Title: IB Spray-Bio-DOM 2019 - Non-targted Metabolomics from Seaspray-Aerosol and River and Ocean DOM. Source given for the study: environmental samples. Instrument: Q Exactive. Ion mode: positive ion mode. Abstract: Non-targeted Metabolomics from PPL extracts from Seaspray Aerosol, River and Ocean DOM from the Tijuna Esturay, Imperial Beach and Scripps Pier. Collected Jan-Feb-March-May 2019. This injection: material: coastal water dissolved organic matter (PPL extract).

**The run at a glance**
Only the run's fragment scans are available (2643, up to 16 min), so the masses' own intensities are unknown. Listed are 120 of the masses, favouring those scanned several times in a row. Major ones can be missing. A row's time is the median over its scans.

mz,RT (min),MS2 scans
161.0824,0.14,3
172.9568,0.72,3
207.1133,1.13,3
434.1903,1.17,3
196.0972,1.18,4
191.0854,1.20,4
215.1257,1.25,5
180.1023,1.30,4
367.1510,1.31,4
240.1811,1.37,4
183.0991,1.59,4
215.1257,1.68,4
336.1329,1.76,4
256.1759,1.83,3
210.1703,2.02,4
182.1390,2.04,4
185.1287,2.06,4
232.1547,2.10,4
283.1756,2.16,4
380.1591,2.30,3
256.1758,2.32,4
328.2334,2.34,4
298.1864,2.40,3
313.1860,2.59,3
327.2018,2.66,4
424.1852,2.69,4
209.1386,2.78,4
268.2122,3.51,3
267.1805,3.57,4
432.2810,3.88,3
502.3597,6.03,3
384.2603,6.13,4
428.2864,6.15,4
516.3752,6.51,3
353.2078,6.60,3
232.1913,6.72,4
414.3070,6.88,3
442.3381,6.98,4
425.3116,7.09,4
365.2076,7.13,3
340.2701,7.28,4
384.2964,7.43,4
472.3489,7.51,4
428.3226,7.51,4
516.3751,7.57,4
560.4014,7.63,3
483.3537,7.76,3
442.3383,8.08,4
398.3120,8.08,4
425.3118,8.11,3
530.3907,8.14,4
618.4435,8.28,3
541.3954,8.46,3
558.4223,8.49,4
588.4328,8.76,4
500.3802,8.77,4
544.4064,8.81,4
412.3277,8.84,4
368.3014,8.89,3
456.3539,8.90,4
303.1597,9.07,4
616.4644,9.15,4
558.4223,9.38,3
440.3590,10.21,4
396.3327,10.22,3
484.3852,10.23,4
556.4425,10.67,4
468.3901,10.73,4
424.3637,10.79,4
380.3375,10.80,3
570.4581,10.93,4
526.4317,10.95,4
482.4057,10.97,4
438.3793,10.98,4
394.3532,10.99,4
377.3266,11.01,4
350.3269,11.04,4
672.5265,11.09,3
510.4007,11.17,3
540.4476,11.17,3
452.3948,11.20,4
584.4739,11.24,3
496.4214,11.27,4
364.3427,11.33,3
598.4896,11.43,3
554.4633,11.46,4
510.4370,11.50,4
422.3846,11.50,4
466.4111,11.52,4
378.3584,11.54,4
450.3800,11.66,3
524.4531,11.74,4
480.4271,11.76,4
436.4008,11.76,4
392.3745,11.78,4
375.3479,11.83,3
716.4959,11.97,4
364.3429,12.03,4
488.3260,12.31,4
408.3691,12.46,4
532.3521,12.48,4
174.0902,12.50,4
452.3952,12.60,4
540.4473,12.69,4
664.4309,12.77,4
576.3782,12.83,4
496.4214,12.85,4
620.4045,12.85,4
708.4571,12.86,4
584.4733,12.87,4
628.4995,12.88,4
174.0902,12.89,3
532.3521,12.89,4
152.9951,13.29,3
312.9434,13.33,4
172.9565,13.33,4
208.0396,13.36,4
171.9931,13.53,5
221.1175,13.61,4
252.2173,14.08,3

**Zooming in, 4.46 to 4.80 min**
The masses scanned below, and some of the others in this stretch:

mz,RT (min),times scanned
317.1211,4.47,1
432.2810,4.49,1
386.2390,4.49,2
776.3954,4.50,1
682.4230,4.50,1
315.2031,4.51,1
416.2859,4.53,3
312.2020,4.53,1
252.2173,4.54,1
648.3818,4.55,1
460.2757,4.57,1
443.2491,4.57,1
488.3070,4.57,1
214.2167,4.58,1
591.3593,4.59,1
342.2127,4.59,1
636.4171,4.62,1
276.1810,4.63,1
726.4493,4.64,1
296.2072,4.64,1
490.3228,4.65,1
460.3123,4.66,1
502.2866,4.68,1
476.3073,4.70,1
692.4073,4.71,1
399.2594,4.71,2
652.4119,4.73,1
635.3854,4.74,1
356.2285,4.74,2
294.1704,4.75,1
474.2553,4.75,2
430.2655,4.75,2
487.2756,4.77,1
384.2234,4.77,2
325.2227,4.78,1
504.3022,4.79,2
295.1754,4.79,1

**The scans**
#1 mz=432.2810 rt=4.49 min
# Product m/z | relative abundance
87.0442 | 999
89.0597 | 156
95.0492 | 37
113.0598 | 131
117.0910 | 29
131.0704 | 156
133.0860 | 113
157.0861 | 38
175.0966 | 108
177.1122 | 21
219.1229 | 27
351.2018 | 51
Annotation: [M+NH4]+ of C18H38O10, probably Nonaethylene glycol, OCCOCCOCCOCCOCCOCCOCCOCCOCCO. Estimated probability 0.79. Likely class: Organooxygen compounds.
Peak formulas, by exact mass: 87.0442 = C4H7O2+; 89.0597 = C4H9O2+ (*CCOCCO); 113.0598 = C6H9O2+; 131.0704 = C6H11O3+; 175.0966 = C8H15O4+; 351.2018 = C16H31O8+
Structure candidates for C18H38O10 [M+NH4]+, most likely first: Nonaethylene glycol, OCCOCCOCCOCCOCCOCCOCCOCCOCCO (0.79); something else (0.21)

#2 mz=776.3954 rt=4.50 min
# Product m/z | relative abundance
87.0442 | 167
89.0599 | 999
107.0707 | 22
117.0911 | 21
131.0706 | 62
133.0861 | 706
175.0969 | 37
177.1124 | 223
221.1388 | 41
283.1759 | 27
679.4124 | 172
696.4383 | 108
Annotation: [M+NH4]+ of C30H62O19S; best candidate, uncertain: O=S(=O)(O)OCCOCCOCCOCCOCCOCCOCCOCCOCCOCCOCCOCCOCCOCCOCCO. Estimated probability 0.52.
Peak formulas, by exact mass: 87.0442 = C4H7O2+; 89.0599 = C4H9O2+; 131.0706 = C6H11O3+; 177.1124 = C8H17O4+; 221.1388 = C10H21O5+; 679.4124 = C30H63O16+ (H3NO3S lost)
Structure candidates for C30H62O19S [M+NH4]+, most likely first: O=S(=O)(O)OCCOCCOCCOCCOCCOCCOCCOCCOCCOCCOCCOCCOCCOCCOCCO (0.52); something else (0.48)

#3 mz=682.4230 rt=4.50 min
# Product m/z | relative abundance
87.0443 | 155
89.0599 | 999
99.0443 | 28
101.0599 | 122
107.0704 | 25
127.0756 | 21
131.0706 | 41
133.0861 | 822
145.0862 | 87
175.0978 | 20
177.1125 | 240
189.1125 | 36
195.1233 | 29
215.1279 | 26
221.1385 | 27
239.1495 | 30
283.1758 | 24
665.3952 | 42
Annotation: Likely formula C29H60O16 ([M+NH4]+, ion C29H64NO16+). Estimated probability 0.79.
Peak formulas, by exact mass: 87.0443 = C4H7O2+; 89.0599 = C4H9O2+; 101.0599 = C5H9O2+; 131.0706 = C6H11O3+; 145.0862 = C7H13O3+; 177.1125 = C8H17O4+; 665.3952 = C29H61O16+ (NH3 lost)
Structure candidates for C29H60O16 [M+NH4]+, most likely first: OCCOCCOCCOCCOCCOCCOCCOCC(O)COCCOCCOCCOCCOCCOCCO (in silico) (0.09); COC(O)COCCOCCOCCOCCOCCOCCOCCOCCOCCOCCOCCOCCOCCO (0.05); OCCOCCOCCOCCOCCOCCOCC(O)CC(O)COCCOCCOCCOCCOCCOCCO (in silico) (0.03); something else (0.83)

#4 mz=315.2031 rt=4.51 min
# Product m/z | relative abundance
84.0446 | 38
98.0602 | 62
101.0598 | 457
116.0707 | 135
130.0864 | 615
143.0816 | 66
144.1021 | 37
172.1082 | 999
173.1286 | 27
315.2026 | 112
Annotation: Tentative formulas, best first: C14H27N4O4+, score 0.81. Top candidate: [M+H]+ of C14H26N4O4. If C14H27N4O4+: assigned product ions: 172.1082 C7H14N3O2+, 143.0816 C6H11N2O2+, 130.0864 C6H12NO2+, 116.0707 C5H10NO2+, 101.0598 C5H9O2+, 98.0602 C5H8NO+. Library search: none.

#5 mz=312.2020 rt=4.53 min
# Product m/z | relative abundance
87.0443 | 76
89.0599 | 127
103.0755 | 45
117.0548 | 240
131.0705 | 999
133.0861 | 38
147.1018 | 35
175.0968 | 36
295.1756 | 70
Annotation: Likely formula C13H26O7 ([M+NH4]+, ion C13H30NO7+). Estimated probability 0.99. Likely class: Carboxylic acids and derivatives.
Peak formulas, by exact mass: 87.0443 = C4H7O2+; 89.0599 = C4H9O2+; 103.0755 = C5H11O2+; 117.0548 = C5H9O3+; 131.0705 = C6H11O3+; 295.1756 = C13H27O7+ (NH3 lost)
Structure candidates for C13H26O7 [M+NH4]+, most likely first: COCCOCCOCCOCCOCCC(=O)OC (0.13); CCOC(=O)COCCOCCOCCOCCOC (0.03); something else (0.84)

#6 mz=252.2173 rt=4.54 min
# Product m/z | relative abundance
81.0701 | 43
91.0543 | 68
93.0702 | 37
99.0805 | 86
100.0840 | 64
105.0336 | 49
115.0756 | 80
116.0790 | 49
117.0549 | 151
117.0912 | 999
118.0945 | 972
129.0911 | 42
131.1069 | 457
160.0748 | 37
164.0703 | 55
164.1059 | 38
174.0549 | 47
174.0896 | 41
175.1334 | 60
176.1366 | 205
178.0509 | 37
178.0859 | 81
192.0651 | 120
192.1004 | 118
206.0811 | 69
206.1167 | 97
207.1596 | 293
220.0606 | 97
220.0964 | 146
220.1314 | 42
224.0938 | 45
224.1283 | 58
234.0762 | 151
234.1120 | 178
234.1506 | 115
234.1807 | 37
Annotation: Likely formula C12H26O4 ([M+NH4]+, ion C12H30NO4+).

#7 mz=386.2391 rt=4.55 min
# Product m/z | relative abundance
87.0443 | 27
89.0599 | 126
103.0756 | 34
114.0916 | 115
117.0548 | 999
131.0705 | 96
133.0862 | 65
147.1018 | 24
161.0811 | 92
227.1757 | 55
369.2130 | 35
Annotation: Likely formula C16H32O9 ([M+NH4]+, ion C16H36NO9+). Estimated probability 0.98. Likely class: Carboxylic acids and derivatives.
Peak formulas, by exact mass: 89.0599 = C4H9O2+; 117.0548 = C5H9O3+; 131.0705 = C6H11O3+; 161.0811 = C7H13O4+
Structure candidates for C16H32O9 [M+NH4]+, most likely first: COCCOCCOCCOCCOCCOCCOCC(=O)OC (0.41); COCCOCCOCCOCCOCCOCCOCCC(=O)O (0.05); COC(=O)CCOCCOCCOCCOCCOCCOCCO (0.03); something else (0.51)

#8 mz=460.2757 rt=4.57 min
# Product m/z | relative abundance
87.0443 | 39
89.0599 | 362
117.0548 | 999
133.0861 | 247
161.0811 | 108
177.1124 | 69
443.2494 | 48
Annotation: [M+NH4]+ of C19H38O11, probably COC(=O)COCCOCCOCCOCCOCCOCCOCCOCCO. Estimated probability 0.74. Likely class: Carboxylic acids and derivatives.
Peak formulas, by exact mass: 89.0599 = C4H9O2+ (*CCOCCO); 117.0548 = C5H9O3+; 161.0811 = C7H13O4+; 177.1124 = C8H17O4+ (*CCOCCOCCOCCO); 443.2494 = C19H39O11+ (NH3 lost)
Structure candidates for C19H38O11 [M+NH4]+, most likely first: COC(=O)COCCOCCOCCOCCOCCOCCOCCOCCO (0.74); O=C(O)CCOCCOCCOCCOCCOCCOCCOCCOCCO (0.05); something else (0.21)

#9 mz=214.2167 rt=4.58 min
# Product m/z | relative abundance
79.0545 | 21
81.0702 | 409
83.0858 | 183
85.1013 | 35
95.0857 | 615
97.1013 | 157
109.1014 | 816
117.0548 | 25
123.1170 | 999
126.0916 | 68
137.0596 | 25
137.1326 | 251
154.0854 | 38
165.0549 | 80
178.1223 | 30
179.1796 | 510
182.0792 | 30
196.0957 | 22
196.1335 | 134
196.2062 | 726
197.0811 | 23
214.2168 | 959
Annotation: Likely formula C13H27NO ([M+H]+, ion C13H28NO+). Estimated probability 0.71.
Peak formulas, by exact mass: 81.0702 = C6H9+; 83.0858 = C6H11+ (C7H17NO lost); 95.0857 = C7H11+; 97.1013 = C7H13+ (C6H15NO lost); 109.1014 = C8H13+; 137.1326 = C10H17+; 179.1796 = C13H23+ (H2O + NH3 lost); 196.2062 = C13H26N+ (H2O lost); 214.2168 = precursor

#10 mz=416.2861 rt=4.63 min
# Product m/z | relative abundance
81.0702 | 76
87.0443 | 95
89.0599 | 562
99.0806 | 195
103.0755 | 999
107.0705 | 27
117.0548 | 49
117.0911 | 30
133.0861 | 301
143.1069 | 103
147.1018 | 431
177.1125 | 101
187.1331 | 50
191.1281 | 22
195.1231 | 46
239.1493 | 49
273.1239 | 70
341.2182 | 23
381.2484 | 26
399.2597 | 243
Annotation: Likely formula C18H38O9 ([M+NH4]+, ion C18H42NO9+). Estimated probability 0.99. Likely class: Organooxygen compounds.
Peak formulas, by exact mass: 81.0702 = C6H9+; 87.0443 = C4H7O2+; 89.0599 = C4H9O2+; 99.0806 = C6H11O+; 103.0755 = C5H11O2+; 117.0548 = C5H9O3+; 143.1069 = C8H15O2+; 147.1018 = C7H15O3+; 177.1125 = C8H17O4+; 187.1331 = C10H19O3+; 195.1231 = C8H19O5+; 239.1493 = C10H23O6+ (C8H19NO3 lost); 399.2597 = C18H39O9+ (NH3 lost)
Structure candidates for C18H38O9 [M+NH4]+, most likely first: COCCOCCOCCOCCOCCOCCOCCOCCOC (0.17); CC(O)COC(C)COCCOCCOCCOCCOCCOCCO (in silico) (0.09); COCCOCCOCCOCCOCCOCCCOCCOCCO (0.03); something else (0.71)

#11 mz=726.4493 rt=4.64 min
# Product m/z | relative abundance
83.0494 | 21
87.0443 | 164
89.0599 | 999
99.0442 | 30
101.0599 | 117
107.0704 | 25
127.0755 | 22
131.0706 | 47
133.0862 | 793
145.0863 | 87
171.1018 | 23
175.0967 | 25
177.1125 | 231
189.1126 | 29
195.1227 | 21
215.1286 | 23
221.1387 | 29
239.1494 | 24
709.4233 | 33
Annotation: Likely formula C31H64O17 ([M+NH4]+, ion C31H68NO17+). Estimated probability 0.81. Likely class: Glycerolipids.
Peak formulas, by exact mass: 87.0443 = C4H7O2+; 89.0599 = C4H9O2+; 101.0599 = C5H9O2+; 131.0706 = C6H11O3+; 145.0863 = C7H13O3+; 177.1125 = C8H17O4+
Structure candidates for C31H64O17 [M+NH4]+, most likely first: OCCOCCOCCOCCOCCOCCOCCOCC(O)COCCOCCOCCOCCOCCOCCOCCO (in silico) (0.07); OCCOCCOCCOCCOCCOCCOCCOCCOCC(O)COCCOCCOCCOCCOCCOCCO (in silico) (0.03); something else (0.90)

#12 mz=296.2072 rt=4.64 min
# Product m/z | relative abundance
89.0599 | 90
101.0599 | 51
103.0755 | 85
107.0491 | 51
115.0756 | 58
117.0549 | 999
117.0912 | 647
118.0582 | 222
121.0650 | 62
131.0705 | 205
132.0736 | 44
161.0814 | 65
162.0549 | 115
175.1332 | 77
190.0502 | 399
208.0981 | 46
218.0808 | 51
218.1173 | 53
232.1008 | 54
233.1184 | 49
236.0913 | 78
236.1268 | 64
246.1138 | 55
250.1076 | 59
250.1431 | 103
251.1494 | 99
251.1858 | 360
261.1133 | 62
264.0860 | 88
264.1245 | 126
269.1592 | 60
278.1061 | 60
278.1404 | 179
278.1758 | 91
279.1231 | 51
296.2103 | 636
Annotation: Mass differences fit CH3NO to 251.1858. Low-mass fragments fit 117.0912 C6H13O2+, 103.0755 C5H11O2+, 89.0599 C4H9O2+. Formula: undetermined. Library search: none.

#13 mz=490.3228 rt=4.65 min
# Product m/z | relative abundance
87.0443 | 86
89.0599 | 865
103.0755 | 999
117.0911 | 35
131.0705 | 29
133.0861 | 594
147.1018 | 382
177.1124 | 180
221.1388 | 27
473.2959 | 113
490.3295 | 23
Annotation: [M+NH4]+ of C21H44O11, probably COCCOCCOCCOCCOCCOCCOCCOCCOCCOCCO. Estimated probability 0.75. Likely class: Organooxygen compounds.
Peak formulas, by exact mass: 87.0443 = C4H7O2+; 89.0599 = C4H9O2+; 103.0755 = C5H11O2+ (*CCOCCOC); 147.1018 = C7H15O3+ (*CCOCCOCCOC); 177.1124 = C8H17O4+; 473.2959 = C21H45O11+ (NH3 lost)
Structure candidates for C21H44O11 [M+NH4]+, most likely first: COCCOCCOCCOCCOCCOCCOCCOCCOCCOCCO (0.75); something else (0.25)

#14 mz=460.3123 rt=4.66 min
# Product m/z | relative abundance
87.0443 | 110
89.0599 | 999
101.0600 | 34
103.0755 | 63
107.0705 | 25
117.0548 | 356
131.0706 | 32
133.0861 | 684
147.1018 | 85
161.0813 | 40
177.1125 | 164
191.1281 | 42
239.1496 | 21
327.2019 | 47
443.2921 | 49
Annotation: Likely formula C20H42O10 ([M+NH4]+, ion C20H46NO10+). Estimated probability 0.98. Likely class: Organooxygen compounds.
Peak formulas, by exact mass: 87.0443 = C4H7O2+; 89.0599 = C4H9O2+; 103.0755 = C5H11O2+; 117.0548 = C5H9O3+; 147.1018 = C7H15O3+; 161.0813 = C7H13O4+; 177.1125 = C8H17O4+; 191.1281 = C9H19O4+; 327.2019 = C14H31O8+ (C6H15NO2 lost)
Structure candidates for C20H42O10 [M+NH4]+, most likely first: CC(O)COC(C)COCCOCCOCCOCCOCCOCCOCCO (in silico) (0.09); CC(CO)OCC(C)OCCOCCOCCOCCOCCOCCOCCO (in silico) (0.06); something else (0.85)

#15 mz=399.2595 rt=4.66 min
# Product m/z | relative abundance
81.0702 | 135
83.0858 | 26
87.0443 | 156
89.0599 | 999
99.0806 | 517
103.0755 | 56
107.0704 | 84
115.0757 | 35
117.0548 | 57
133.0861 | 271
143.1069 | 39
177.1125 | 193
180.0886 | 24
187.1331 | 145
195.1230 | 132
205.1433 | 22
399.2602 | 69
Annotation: The ion is C18H39O9+. Estimated probability 1.00. Likely class: Organooxygen compounds.
Peak formulas, by exact mass: 81.0702 = C6H9+; 87.0443 = C4H7O2+; 89.0599 = C4H9O2+; 99.0806 = C6H11O+; 103.0755 = C5H11O2+; 107.0704 = C4H11O3+; 117.0548 = C5H9O3+; 177.1125 = C8H17O4+; 187.1331 = C10H19O3+; 195.1230 = C8H19O5+; 399.2602 = precursor

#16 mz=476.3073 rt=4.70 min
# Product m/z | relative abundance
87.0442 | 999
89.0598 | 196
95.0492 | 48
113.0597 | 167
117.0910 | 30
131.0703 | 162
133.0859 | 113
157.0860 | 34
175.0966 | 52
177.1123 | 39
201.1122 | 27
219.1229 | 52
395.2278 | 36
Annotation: [M+NH4]+ of C20H42O11, probably decaethylene glycol, OCCOCCOCCOCCOCCOCCOCCOCCOCCOCCO. Estimated probability 0.73. Likely class: Organooxygen compounds.
Peak formulas, by exact mass: 87.0442 = C4H7O2+; 89.0598 = C4H9O2+ (*CCOCCO); 95.0492 = C6H7O+; 113.0597 = C6H9O2+; 131.0703 = C6H11O3+; 175.0966 = C8H15O4+; 219.1229 = C10H19O5+
Structure candidates for C20H42O11 [M+NH4]+, most likely first: decaethylene glycol, OCCOCCOCCOCCOCCOCCOCCOCCOCCOCCO (0.73); COC(COCCOCCOCCOCCOCCOCCOCCOCCO)OC (0.03); something else (0.24)

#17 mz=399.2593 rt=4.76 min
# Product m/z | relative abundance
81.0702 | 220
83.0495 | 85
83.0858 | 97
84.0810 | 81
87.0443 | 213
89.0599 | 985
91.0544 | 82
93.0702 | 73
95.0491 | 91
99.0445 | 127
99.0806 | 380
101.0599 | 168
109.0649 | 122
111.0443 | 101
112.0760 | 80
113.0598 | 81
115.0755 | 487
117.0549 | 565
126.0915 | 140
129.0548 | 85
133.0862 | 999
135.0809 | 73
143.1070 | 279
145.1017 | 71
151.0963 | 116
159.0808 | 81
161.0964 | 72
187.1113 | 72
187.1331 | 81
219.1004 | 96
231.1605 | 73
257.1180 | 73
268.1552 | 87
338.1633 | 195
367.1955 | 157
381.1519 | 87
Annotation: Ion formula probably C18H39O9+. Estimated probability 0.56.
Peak formulas, by exact mass: 81.0702 = C6H9+; 83.0495 = C5H7O+; 83.0858 = C6H11+; 87.0443 = C4H7O2+; 89.0599 = C4H9O2+; 91.0544 = C7H7+; 93.0702 = C7H9+; 95.0491 = C6H7O+; 99.0445 = C5H7O2+; 99.0806 = C6H11O+; 101.0599 = C5H9O2+; 109.0649 = C7H9O+; 111.0443 = C6H7O2+; 113.0598 = C6H9O2+; 115.0755 = C6H11O2+; 117.0549 = C5H9O3+; 129.0548 = C6H9O3+; 135.0809 = C9H11O+; 143.1070 = C8H15O2+; 145.1017 = C11H13+; 151.0963 = C6H15O4+; 159.0808 = C11H11O+; 161.0964 = C11H13O+; 187.1113 = C13H15O+; 187.1331 = C10H19O3+

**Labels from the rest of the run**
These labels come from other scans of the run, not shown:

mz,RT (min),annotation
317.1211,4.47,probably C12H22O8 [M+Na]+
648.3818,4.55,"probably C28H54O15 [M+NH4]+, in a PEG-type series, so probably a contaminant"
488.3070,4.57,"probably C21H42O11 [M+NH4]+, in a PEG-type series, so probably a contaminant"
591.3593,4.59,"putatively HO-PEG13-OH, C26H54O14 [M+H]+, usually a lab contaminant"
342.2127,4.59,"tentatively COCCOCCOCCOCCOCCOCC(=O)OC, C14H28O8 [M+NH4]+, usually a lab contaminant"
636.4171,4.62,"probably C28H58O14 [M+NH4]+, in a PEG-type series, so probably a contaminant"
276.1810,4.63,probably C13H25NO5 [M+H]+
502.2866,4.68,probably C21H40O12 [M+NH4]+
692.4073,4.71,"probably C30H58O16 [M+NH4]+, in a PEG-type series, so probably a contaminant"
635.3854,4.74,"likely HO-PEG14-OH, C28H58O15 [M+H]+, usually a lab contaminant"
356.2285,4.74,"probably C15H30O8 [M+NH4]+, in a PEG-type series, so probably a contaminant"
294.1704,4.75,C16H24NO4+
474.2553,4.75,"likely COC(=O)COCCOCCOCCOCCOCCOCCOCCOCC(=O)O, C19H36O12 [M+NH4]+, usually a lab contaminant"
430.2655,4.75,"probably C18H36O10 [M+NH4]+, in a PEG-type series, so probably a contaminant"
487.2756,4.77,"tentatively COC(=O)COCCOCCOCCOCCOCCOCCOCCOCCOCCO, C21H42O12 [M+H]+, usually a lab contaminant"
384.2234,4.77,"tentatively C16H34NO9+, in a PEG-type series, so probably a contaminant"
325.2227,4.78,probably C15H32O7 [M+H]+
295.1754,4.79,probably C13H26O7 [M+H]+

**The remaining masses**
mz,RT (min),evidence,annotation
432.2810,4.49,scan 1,"likely Nonaethylene glycol, C18H38O10 [M+NH4]+, usually a lab contaminant"
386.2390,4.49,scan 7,"probably C16H32O9 [M+NH4]+, in a PEG-type series, so probably a contaminant"
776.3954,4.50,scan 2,"tentatively O=S(=O)(O)OCCOCCOCCOCCOCCOCCOCCOCCOCCOCCOCCOCCOCCOCCOCCO, C30H62O19S [M+NH4]+, usually a lab contaminant"
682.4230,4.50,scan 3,"probably C29H60O16 [M+NH4]+, in a PEG-type series, so probably a contaminant"
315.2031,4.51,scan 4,unlabelled
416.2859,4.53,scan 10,"probably C18H38O9 [M+NH4]+, in a PEG-type series, so probably a contaminant"
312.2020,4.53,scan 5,"probably C13H26O7 [M+NH4]+, in a PEG-type series, so probably a contaminant"
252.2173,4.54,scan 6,probably C12H26O4 [M+NH4]+
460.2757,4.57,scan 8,"likely COC(=O)COCCOCCOCCOCCOCCOCCOCCOCCO, C19H38O11 [M+NH4]+, usually a lab contaminant"
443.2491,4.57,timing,"probably [M+H]+ of the molecule that gives 460.2757 (likely COC(=O)COCCOCCOCCOCCOCCOCCOCCOCCO), usually a lab contaminant"
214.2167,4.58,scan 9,probably C13H27NO [M+H]+
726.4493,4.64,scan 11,"probably C31H64O17 [M+NH4]+, in a PEG-type series, so probably a contaminant"
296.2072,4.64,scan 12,unlabelled
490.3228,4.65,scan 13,"likely COCCOCCOCCOCCOCCOCCOCCOCCOCCOCCO, C21H44O11 [M+NH4]+, usually a lab contaminant"
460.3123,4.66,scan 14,"probably C20H42O10 [M+NH4]+, in a PEG-type series, so probably a contaminant"
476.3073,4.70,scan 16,"likely decaethylene glycol, C20H42O11 [M+NH4]+, usually a lab contaminant"
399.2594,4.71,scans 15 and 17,"C18H39O9+, in a PEG-type series, so probably a contaminant"
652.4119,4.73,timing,"probably [M+NH4]+ of the molecule that gives 635.3854 (likely HO-PEG14-OH), usually a lab contaminant"
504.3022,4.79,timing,"probably [M+NH4]+ of the molecule that gives 487.2756 (tentatively COC(=O)COCCOCCOCCOCCOCCOCCOCCOCCOCCO), usually a lab contaminant"

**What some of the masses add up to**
- At 4.57 min, 2 masses probably come from one molecule, likely COC(=O)COCCOCCOCCOCCOCCOCCOCCOCCO (C19H38O11), usually a lab contaminant: 460.2757 [M+NH4]+ and 443.2491 [M+H]+.
- At 4.74 min, 2 masses probably come from one molecule, likely HO-PEG14-OH (C28H58O15), usually a lab contaminant: 635.3854 [M+H]+ and 652.4119 [M+NH4]+.
- At 4.77 min, 2 masses probably come from one molecule, tentatively COC(=O)COCCOCCOCCOCCOCCOCCOCCOCCOCCO (C21H42O12), usually a lab contaminant: 487.2756 [M+H]+ and 504.3022 [M+NH4]+.